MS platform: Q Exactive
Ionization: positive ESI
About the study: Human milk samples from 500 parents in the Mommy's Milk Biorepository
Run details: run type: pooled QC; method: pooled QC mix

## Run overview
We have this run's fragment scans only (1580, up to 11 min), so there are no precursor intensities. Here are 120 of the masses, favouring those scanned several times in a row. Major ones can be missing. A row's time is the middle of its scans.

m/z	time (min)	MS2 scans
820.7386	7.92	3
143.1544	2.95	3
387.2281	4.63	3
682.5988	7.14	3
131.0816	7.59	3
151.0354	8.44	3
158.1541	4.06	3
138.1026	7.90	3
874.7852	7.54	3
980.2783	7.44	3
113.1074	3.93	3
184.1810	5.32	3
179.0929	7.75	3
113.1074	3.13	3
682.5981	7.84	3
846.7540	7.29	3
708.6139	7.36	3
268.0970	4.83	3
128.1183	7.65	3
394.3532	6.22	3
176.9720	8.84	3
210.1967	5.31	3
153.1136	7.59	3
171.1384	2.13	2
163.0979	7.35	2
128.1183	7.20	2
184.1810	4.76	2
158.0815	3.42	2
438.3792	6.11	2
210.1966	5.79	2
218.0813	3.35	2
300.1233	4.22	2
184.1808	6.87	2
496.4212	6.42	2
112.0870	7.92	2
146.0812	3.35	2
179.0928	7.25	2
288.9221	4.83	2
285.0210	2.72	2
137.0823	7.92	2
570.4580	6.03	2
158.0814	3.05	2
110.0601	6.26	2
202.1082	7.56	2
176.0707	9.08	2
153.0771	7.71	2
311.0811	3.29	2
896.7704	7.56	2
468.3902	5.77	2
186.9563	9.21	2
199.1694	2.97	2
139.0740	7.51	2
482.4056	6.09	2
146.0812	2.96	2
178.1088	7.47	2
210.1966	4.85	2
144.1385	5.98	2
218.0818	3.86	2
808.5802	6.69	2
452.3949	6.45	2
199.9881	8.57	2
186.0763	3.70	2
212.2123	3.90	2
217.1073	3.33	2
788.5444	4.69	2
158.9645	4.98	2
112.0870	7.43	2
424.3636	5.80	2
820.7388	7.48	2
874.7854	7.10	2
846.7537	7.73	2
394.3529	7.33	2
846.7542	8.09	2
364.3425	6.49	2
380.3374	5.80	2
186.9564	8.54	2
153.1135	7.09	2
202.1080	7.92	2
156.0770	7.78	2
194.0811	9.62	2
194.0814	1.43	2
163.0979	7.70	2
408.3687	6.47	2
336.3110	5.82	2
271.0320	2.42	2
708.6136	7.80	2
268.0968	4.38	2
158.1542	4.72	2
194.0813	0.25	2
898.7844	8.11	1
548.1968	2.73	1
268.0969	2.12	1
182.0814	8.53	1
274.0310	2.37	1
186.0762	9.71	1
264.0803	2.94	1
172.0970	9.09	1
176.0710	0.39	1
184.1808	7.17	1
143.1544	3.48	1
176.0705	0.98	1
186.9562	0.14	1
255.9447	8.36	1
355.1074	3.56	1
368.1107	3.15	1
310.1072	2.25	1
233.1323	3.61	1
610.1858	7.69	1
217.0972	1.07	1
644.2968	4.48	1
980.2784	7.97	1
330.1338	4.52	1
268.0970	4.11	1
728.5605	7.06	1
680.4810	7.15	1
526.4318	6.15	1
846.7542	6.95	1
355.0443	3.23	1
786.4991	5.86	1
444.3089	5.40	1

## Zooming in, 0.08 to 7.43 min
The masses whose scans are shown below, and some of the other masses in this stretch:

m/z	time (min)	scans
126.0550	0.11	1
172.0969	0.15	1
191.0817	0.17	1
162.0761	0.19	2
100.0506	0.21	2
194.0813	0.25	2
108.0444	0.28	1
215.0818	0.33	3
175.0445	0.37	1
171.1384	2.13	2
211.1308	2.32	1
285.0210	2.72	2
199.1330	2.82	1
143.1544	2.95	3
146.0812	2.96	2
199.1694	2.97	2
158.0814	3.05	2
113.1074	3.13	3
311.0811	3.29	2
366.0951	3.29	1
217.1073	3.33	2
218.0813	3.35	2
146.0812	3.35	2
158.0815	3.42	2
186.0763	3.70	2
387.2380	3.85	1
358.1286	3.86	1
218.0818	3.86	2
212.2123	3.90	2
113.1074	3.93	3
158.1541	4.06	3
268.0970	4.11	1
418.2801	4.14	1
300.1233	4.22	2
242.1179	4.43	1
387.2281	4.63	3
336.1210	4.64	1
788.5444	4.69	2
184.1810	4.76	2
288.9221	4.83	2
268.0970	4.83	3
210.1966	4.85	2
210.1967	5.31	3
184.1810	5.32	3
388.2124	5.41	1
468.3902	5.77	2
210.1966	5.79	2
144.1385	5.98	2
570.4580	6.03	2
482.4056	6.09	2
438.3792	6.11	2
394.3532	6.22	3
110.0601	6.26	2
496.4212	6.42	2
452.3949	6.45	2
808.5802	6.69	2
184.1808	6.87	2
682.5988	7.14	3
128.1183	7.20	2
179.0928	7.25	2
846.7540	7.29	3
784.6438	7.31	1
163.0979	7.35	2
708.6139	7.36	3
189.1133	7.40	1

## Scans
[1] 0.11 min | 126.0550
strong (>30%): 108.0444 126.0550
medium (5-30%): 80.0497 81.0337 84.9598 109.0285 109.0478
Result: The ion is C6H8NO2+. Estimated probability 1.00. Likely class: Phenols.
Peak assignments: 126.0550: C6H8NO2+ (precursor); 109.0285: C6H5O2+; 108.0444: C6H6NO+; 81.0337: C5H5O+; 80.0497: C5H6N+

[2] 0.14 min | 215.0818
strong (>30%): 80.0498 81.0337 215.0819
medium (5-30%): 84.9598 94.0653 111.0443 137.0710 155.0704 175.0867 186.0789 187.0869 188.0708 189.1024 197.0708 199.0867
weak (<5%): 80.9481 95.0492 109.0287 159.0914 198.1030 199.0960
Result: The ion is C12H11N2O2+. Estimated probability 0.98.
Peak assignments: 215.0819: C12H11N2O2+ (precursor); 197.0708: C12H9N2O+; 188.0708: C11H10NO2+; 187.0869: C11H11N2O+; 159.0914: C10H11N2+; 111.0443: C6H7O2+; 109.0287: C6H5O2+; 95.0492: C6H7O+; 94.0653: C6H8N+; 81.0337: C5H5O+; 80.0498: C5H6N+

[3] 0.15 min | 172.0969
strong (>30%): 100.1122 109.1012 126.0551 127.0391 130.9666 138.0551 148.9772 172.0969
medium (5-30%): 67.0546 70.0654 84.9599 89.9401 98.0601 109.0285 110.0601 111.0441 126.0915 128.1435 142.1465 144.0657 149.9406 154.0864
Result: The ion is C8H14NO3+. Estimated probability 0.94.
Peak assignments: 172.0969: C8H14NO3+ (precursor); 154.0864: C8H12NO2+; 144.0657: C6H10NO3+; 138.0551: C7H8NO2+; 127.0391: C6H7O3+; 126.0915: C7H12NO+; 126.0551: C6H8NO2+; 111.0441: C6H7O2+; 110.0601: C6H8NO+; 109.0285: C6H5O2+; 100.1122: C6H14N+; 98.0601: C5H8NO+; 70.0654: C4H8N+; 67.0546: C5H7+

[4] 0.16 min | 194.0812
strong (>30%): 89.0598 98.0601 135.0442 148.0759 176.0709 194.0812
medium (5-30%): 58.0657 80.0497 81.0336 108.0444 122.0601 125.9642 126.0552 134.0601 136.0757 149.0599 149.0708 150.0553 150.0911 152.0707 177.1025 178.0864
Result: The ion is C10H12NO3+. Estimated probability 0.99.
Peak assignments: 194.0812: C10H12NO3+ (precursor); 176.0709: C10H10NO2+; 152.0707: C8H10NO2+; 150.0911: C9H12NO+; 150.0553: C8H8NO2+; 149.0599: C9H9O2+; 148.0759: C9H10NO+; 136.0757: C8H10NO+; 135.0442: C8H7O2+; 134.0601: C8H8NO+; 126.0552: C6H8NO2+; 122.0601: C7H8NO+; 108.0444: C6H6NO+; 98.0601: C5H8NO+; 89.0598: C4H9O2+; 81.0336: C5H5O+; 80.0497: C5H6N+; 58.0657: C3H8N+

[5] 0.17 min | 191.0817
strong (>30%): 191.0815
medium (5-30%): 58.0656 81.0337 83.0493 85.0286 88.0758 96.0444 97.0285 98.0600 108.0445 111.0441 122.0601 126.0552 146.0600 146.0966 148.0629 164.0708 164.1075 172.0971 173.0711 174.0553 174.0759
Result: The ion is C10H11N2O2+. Estimated probability 0.97.
Peak assignments: 191.0815: C10H11N2O2+ (precursor); 174.0553: C10H8NO2+; 173.0711: C10H9N2O+; 164.0708: C9H10NO2+; 148.0629: C8H8N2O+•; 146.0600: C9H8NO+; 126.0552: C6H8NO2+; 122.0601: C7H8NO+; 111.0441: C6H7O2+; 108.0445: C6H6NO+; 98.0600: C5H8NO+; 97.0285: C5H5O2+; 96.0444: C5H6NO+; 85.0286: C4H5O2+; 83.0493: C5H7O+; 81.0337: C5H5O+

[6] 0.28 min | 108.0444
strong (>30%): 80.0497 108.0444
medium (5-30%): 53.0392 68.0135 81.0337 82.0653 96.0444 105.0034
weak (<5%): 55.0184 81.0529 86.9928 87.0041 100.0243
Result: The ion is C6H6NO+. Estimated probability 0.99.
Peak assignments: 108.0444: C6H6NO+ (precursor); 81.0337: C5H5O+; 80.0497: C5H6N+; 68.0135: C3H2NO+; 55.0184: C3H3O+; 53.0392: C4H5+
Ranked candidates: 9% 3-amino-4-hydroxycyclohexa-2,5-dien-1-one, NC1=CC(=O)C=CC1O as [M+H-H2O]+; 5% Pyridine-3-carbaldehyde, O=Cc1cccnc1 as [M+H]+; 86% other

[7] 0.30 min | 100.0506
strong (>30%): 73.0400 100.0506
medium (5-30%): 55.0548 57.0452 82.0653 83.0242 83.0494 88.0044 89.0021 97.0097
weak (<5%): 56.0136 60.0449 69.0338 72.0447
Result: C3H6N3O+; most likely C3H5N3O as [M+H]+. No structure assigned. Estimated probability 0.98.
Peak assignments: 100.0506: C3H6N3O+ (precursor); 83.0242: C3H3N2O+; 73.0400: C2H5N2O+; 60.0449: C2H6NO+; 57.0452: C2H5N2+; 56.0136: C2H2NO+
Ranked candidates for C3H5N3O [M+H]+: 13% cyanomethylurea, N#CCNC(N)=O; 7% 5-amino-1H-imidazol-4-ol, Nc1[nH]cnc1O; 6% N=C1OC(=N)C1N (in silico); 5% 4-amino-1,3-dihydroimidazol-2-one, Nc1c[nH]c(=O)[nH]1; 5% 2,5-dihydro-1H-1,3,5-triazin-6-one, O=C1NC=NCN1; 64% other

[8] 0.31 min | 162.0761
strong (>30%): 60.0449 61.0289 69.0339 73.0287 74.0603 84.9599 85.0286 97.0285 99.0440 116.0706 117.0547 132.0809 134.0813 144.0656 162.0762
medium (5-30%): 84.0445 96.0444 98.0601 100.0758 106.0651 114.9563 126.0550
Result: The ion is C6H12NO4+. Estimated probability 0.99.
Peak assignments: 162.0762: C6H12NO4+ (precursor); 144.0656: C6H10NO3+; 134.0813: C5H12NO3+; 126.0550: C6H8NO2+; 117.0547: C5H9O3+; 116.0706: C5H10NO2+; 100.0758: C5H10NO+; 99.0440: C5H7O2+; 98.0601: C5H8NO+; 97.0285: C5H5O2+; 96.0444: C5H6NO+; 85.0286: C4H5O2+; 84.0445: C4H6NO+; 74.0603: C3H8NO+; 73.0287: C3H5O2+; 69.0339: C4H5O+; 61.0289: C2H5O2+; 60.0449: C2H6NO+

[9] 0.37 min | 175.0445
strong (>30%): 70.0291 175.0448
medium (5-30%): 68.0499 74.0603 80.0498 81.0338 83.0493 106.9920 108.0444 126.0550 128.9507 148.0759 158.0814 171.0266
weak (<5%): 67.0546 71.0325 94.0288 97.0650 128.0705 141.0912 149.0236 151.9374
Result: Fragments with one fitting formula: 97.0650 C6H9O+, 83.0493 C5H7O+, 81.0338 C5H5O+, 67.0546 C5H7+.

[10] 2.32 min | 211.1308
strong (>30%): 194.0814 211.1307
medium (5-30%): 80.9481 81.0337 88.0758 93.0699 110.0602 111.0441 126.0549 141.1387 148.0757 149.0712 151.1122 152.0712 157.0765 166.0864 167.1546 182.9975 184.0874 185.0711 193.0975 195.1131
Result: The ion is C10H20NaO3+. Another ion of the same compound would help confirm this. Much of the strong signal is not assigned to this ion.

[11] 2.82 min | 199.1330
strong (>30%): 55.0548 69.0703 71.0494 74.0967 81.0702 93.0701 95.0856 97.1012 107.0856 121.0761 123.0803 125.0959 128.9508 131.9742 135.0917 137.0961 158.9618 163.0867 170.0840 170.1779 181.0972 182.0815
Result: The ion is C11H19O3+. Estimated probability 0.95.
Peak assignments: 137.0961: C9H13O+; 125.0959: C8H13O+; 123.0803: C8H11O+; 107.0856: C8H11+; 97.1012: C7H13+; 95.0856: C7H11+; 93.0701: C7H9+; 81.0702: C6H9+; 71.0494: C4H7O+; 69.0703: C5H9+; 55.0548: C4H7+

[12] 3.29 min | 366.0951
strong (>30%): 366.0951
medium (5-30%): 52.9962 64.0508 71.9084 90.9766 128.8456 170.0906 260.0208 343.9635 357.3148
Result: Tentative composition C18H17NNaO6+. Another ion of the same compound would help confirm this.

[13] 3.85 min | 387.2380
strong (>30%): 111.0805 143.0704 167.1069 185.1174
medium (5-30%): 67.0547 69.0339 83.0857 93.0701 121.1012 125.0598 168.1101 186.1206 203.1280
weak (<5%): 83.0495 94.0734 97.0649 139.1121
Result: Neutral formula C20H34O7 ([M+H]+); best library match 2-[5-[2-[2-[5-(2-hydroxypropyl)oxolan-2-yl]propanoyloxy]propyl]oxolan-2-yl]propanoic acid, SMILES CC(O)CC1CCC(C(C)C(=O)OC(C)CC2CCC(C(C)C(=O)O)O2)O1.
Peak assignments: 203.1280: C10H19O4+; 185.1174: C10H17O3+; 167.1069: C10H15O2+; 143.0704: C7H11O3+ (*C1CCC(C(C)C(=O)O)O1); 139.1121: C9H15O+; 125.0598: C7H9O2+; 121.1012: C9H13+; 111.0805: C7H11O+; 97.0649: C6H9O+; 93.0701: C7H9+; 83.0857: C6H11+; 83.0495: C5H7O+; 69.0339: C4H5O+; 67.0547: C5H7+

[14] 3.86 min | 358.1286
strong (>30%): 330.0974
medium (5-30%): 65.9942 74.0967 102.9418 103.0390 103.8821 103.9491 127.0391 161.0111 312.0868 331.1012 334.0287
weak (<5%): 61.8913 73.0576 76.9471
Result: The ion is C19H20NO6+. Estimated probability 0.98.
Peak assignments: 330.0974: C17H16NO6+; 312.0868: C17H14NO5+; 127.0391: C6H7O3+; 103.0390: C4H7O3+; 74.0967: C4H12N+

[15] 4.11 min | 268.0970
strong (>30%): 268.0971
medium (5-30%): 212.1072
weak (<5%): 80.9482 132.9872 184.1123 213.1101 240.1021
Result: The ion is C16H14NO3+. Estimated probability 0.99. Likely class: Coumarins and derivatives.
Peak assignments: 268.0971: C16H14NO3+ (precursor); 240.1021: C15H14NO2+; 212.1072: C14H14NO+; 184.1123: C13H14N+

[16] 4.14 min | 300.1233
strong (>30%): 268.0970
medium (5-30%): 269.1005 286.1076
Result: C17H18NO4+; most likely C17H17NO4 as [M+H]+. No structure assigned. Estimated probability 0.98. Likely class: Coumarins and derivatives.
Peak assignments: 286.1076: C16H16NO4+; 268.0970: C16H14NO3+
Ranked candidates for C17H17NO4 [M+H]+: 20% COC(=O)c1cc2cc3c4c(c2oc1=O)CCCN4CCC3 (in silico); 80% other

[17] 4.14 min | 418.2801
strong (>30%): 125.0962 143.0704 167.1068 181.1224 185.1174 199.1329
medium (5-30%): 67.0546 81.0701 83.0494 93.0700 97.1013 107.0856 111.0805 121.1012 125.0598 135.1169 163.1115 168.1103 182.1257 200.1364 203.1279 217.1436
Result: C21H40NO7+; most likely C21H36O7 as [M+NH4]+. No structure assigned. Estimated probability 1.00. Likely class: Carboxylic acids and derivatives.
Peak assignments: 217.1436: C11H21O4+; 203.1279: C10H19O4+; 199.1329: C11H19O3+; 185.1174: C10H17O3+; 181.1224: C11H17O2+; 167.1068: C10H15O2+; 163.1115: C11H15O+; 143.0704: C7H11O3+; 135.1169: C10H15+; 125.0962: C8H13O+; 125.0598: C7H9O2+; 121.1012: C9H13+; 111.0805: C7H11O+; 107.0856: C8H11+; 97.1013: C7H13+; 93.0700: C7H9+; 83.0494: C5H7O+; 81.0701: C6H9+; 67.0546: C5H7+
Ranked candidates for C21H36O7 [M+NH4]+: 25% Bonactin, CCC(O)CC1CCC(C(C)C(=O)OC(C)CC2CCC(C(C)C(=O)O)O2)O1; 8% homononactyl nonactate, CCC(CC1CCC(C(C)C(=O)O)O1)OC(=O)C(C)C1CCC(CC(C)O)O1; 7% Feigrisolide C, CCC(O)CC1CCC(O)C(C)C(=O)OC(C)CC2CCC(O2)C(C)C(=O)O1; 60% other

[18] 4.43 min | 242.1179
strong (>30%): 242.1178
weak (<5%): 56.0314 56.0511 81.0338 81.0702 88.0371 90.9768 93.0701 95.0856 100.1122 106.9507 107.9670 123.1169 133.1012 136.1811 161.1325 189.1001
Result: Tentative composition C15H16NO2+.

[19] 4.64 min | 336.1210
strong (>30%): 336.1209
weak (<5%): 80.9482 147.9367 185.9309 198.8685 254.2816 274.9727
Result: The ion is C18H19NNaO4+. Another ion of the same compound would help confirm this.

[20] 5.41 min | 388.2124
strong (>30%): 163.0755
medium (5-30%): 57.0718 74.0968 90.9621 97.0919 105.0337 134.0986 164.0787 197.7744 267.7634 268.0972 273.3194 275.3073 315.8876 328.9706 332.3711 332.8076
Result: Tentative composition C22H30NO5+. Estimated probability 0.70.
Peak assignments: 163.0755: C10H11O2+; 105.0337: C7H5O+; 74.0968: C4H12N+

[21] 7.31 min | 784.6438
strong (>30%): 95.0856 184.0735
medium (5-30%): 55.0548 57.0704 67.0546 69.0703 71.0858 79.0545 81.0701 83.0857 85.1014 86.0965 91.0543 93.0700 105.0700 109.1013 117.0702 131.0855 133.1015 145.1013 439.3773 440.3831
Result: Fragments with one fitting formula: 145.1013 C11H13+, 133.1015 C10H13+, 131.0855 C10H11+, 117.0702 C9H9+, 109.1013 C8H13+, 105.0700 C8H9+, 95.0856 C7H11+, 93.0700 C7H9+, 91.0543 C7H7+, 86.0965 C5H12N+, 85.1014 C6H13+, 83.0857 C6H11+, 81.0701 C6H9+, 79.0545 C6H7+, 71.0858 C5H11+, 69.0703 C5H9+, 67.0546 C5H7+, 57.0704 C4H9+.

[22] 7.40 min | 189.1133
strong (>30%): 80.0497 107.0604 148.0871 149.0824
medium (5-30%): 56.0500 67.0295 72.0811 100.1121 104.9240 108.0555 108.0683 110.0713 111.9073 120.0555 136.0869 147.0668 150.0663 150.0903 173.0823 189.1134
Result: Losses from the precursor: C3H6 to 147.0668. Candidate ion formulas, none certain: C10H13N4+, score 0.80. Assuming C10H13N4+: assigned product ions: 173.0823 C9H9N4+, 149.0824 C7H9N4+, 148.0871 C8H10N3+, 147.0668 C7H7N4+, 136.0869 C7H10N3+, 120.0555 C6H6N3+, 110.0713 C5H8N3+, 108.0555 C5H6N3+, 107.0604 C6H7N2+, 80.0497 C5H6N+, 72.0811 C4H10N+, 67.0295 C3H3N2+, 56.0500 C3H6N+.

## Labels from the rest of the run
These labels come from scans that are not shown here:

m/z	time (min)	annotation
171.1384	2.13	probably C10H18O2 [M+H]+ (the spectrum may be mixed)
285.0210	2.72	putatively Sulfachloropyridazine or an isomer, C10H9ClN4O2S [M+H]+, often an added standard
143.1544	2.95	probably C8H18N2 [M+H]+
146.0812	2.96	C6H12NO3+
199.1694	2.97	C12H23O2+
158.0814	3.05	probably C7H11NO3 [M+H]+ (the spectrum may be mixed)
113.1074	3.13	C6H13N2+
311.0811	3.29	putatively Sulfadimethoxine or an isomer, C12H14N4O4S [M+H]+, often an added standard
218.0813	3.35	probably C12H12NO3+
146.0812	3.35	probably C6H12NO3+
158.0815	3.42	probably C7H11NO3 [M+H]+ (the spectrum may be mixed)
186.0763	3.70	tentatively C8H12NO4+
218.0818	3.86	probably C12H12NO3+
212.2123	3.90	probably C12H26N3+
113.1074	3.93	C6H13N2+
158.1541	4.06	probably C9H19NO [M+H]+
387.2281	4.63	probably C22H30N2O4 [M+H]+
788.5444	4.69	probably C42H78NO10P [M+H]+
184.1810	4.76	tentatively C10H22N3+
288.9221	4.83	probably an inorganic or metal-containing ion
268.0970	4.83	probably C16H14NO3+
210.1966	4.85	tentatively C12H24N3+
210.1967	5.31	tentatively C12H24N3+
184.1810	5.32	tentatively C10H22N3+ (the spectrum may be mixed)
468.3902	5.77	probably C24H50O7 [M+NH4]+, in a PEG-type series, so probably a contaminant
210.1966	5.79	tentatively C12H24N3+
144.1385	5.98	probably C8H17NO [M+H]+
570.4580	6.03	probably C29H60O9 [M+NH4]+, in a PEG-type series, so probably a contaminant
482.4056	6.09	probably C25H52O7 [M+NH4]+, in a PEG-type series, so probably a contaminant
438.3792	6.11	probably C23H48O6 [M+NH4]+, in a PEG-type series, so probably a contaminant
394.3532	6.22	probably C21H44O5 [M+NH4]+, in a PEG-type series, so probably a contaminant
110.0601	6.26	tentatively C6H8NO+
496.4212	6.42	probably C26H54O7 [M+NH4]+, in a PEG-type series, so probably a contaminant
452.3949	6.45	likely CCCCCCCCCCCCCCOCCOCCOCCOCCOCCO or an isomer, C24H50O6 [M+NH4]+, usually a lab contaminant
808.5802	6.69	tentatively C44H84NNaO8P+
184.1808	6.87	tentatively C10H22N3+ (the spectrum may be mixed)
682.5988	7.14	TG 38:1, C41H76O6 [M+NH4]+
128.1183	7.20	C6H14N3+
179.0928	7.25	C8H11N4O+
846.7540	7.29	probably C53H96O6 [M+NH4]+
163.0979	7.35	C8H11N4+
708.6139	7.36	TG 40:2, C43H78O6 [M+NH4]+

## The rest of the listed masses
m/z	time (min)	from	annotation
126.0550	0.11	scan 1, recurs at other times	C6H8NO2+ (perhaps background, or a peak's tail)
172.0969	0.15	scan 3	C8H14NO3+
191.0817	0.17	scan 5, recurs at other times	C10H11N2O2+ (perhaps background, or a peak's tail)
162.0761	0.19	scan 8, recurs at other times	C6H12NO4+ (perhaps background, or a peak's tail)
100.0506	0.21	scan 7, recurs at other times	probably C3H5N3O [M+H]+ (perhaps background, or a peak's tail)
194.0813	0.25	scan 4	C10H12NO3+
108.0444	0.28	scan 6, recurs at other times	C6H6NO+ (perhaps background, or a peak's tail)
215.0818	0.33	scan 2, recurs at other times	C12H11N2O2+ (perhaps background, or a peak's tail)
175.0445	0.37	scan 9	not assigned
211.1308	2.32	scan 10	probably C10H20NaO3+ (the spectrum may be mixed)
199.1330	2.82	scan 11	C11H19O3+
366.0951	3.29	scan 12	tentatively C18H17NNaO6+
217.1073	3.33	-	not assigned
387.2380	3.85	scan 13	putatively 2-[5-[2-[2-[5-(2-hydroxypropyl)oxolan-2-yl]propanoyloxy]propyl]oxolan-2-yl]propanoic acid, C20H34O7 [M+H]+
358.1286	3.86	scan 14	C19H20NO6+
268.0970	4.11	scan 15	C16H14NO3+
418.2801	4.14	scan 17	probably C21H36O7 [M+NH4]+
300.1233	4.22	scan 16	probably C17H17NO4 [M+H]+
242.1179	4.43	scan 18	tentatively C15H16NO2+
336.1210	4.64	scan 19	probably C18H19NNaO4+
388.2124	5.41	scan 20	tentatively C22H30NO5+
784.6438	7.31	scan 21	not assigned
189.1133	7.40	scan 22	not assigned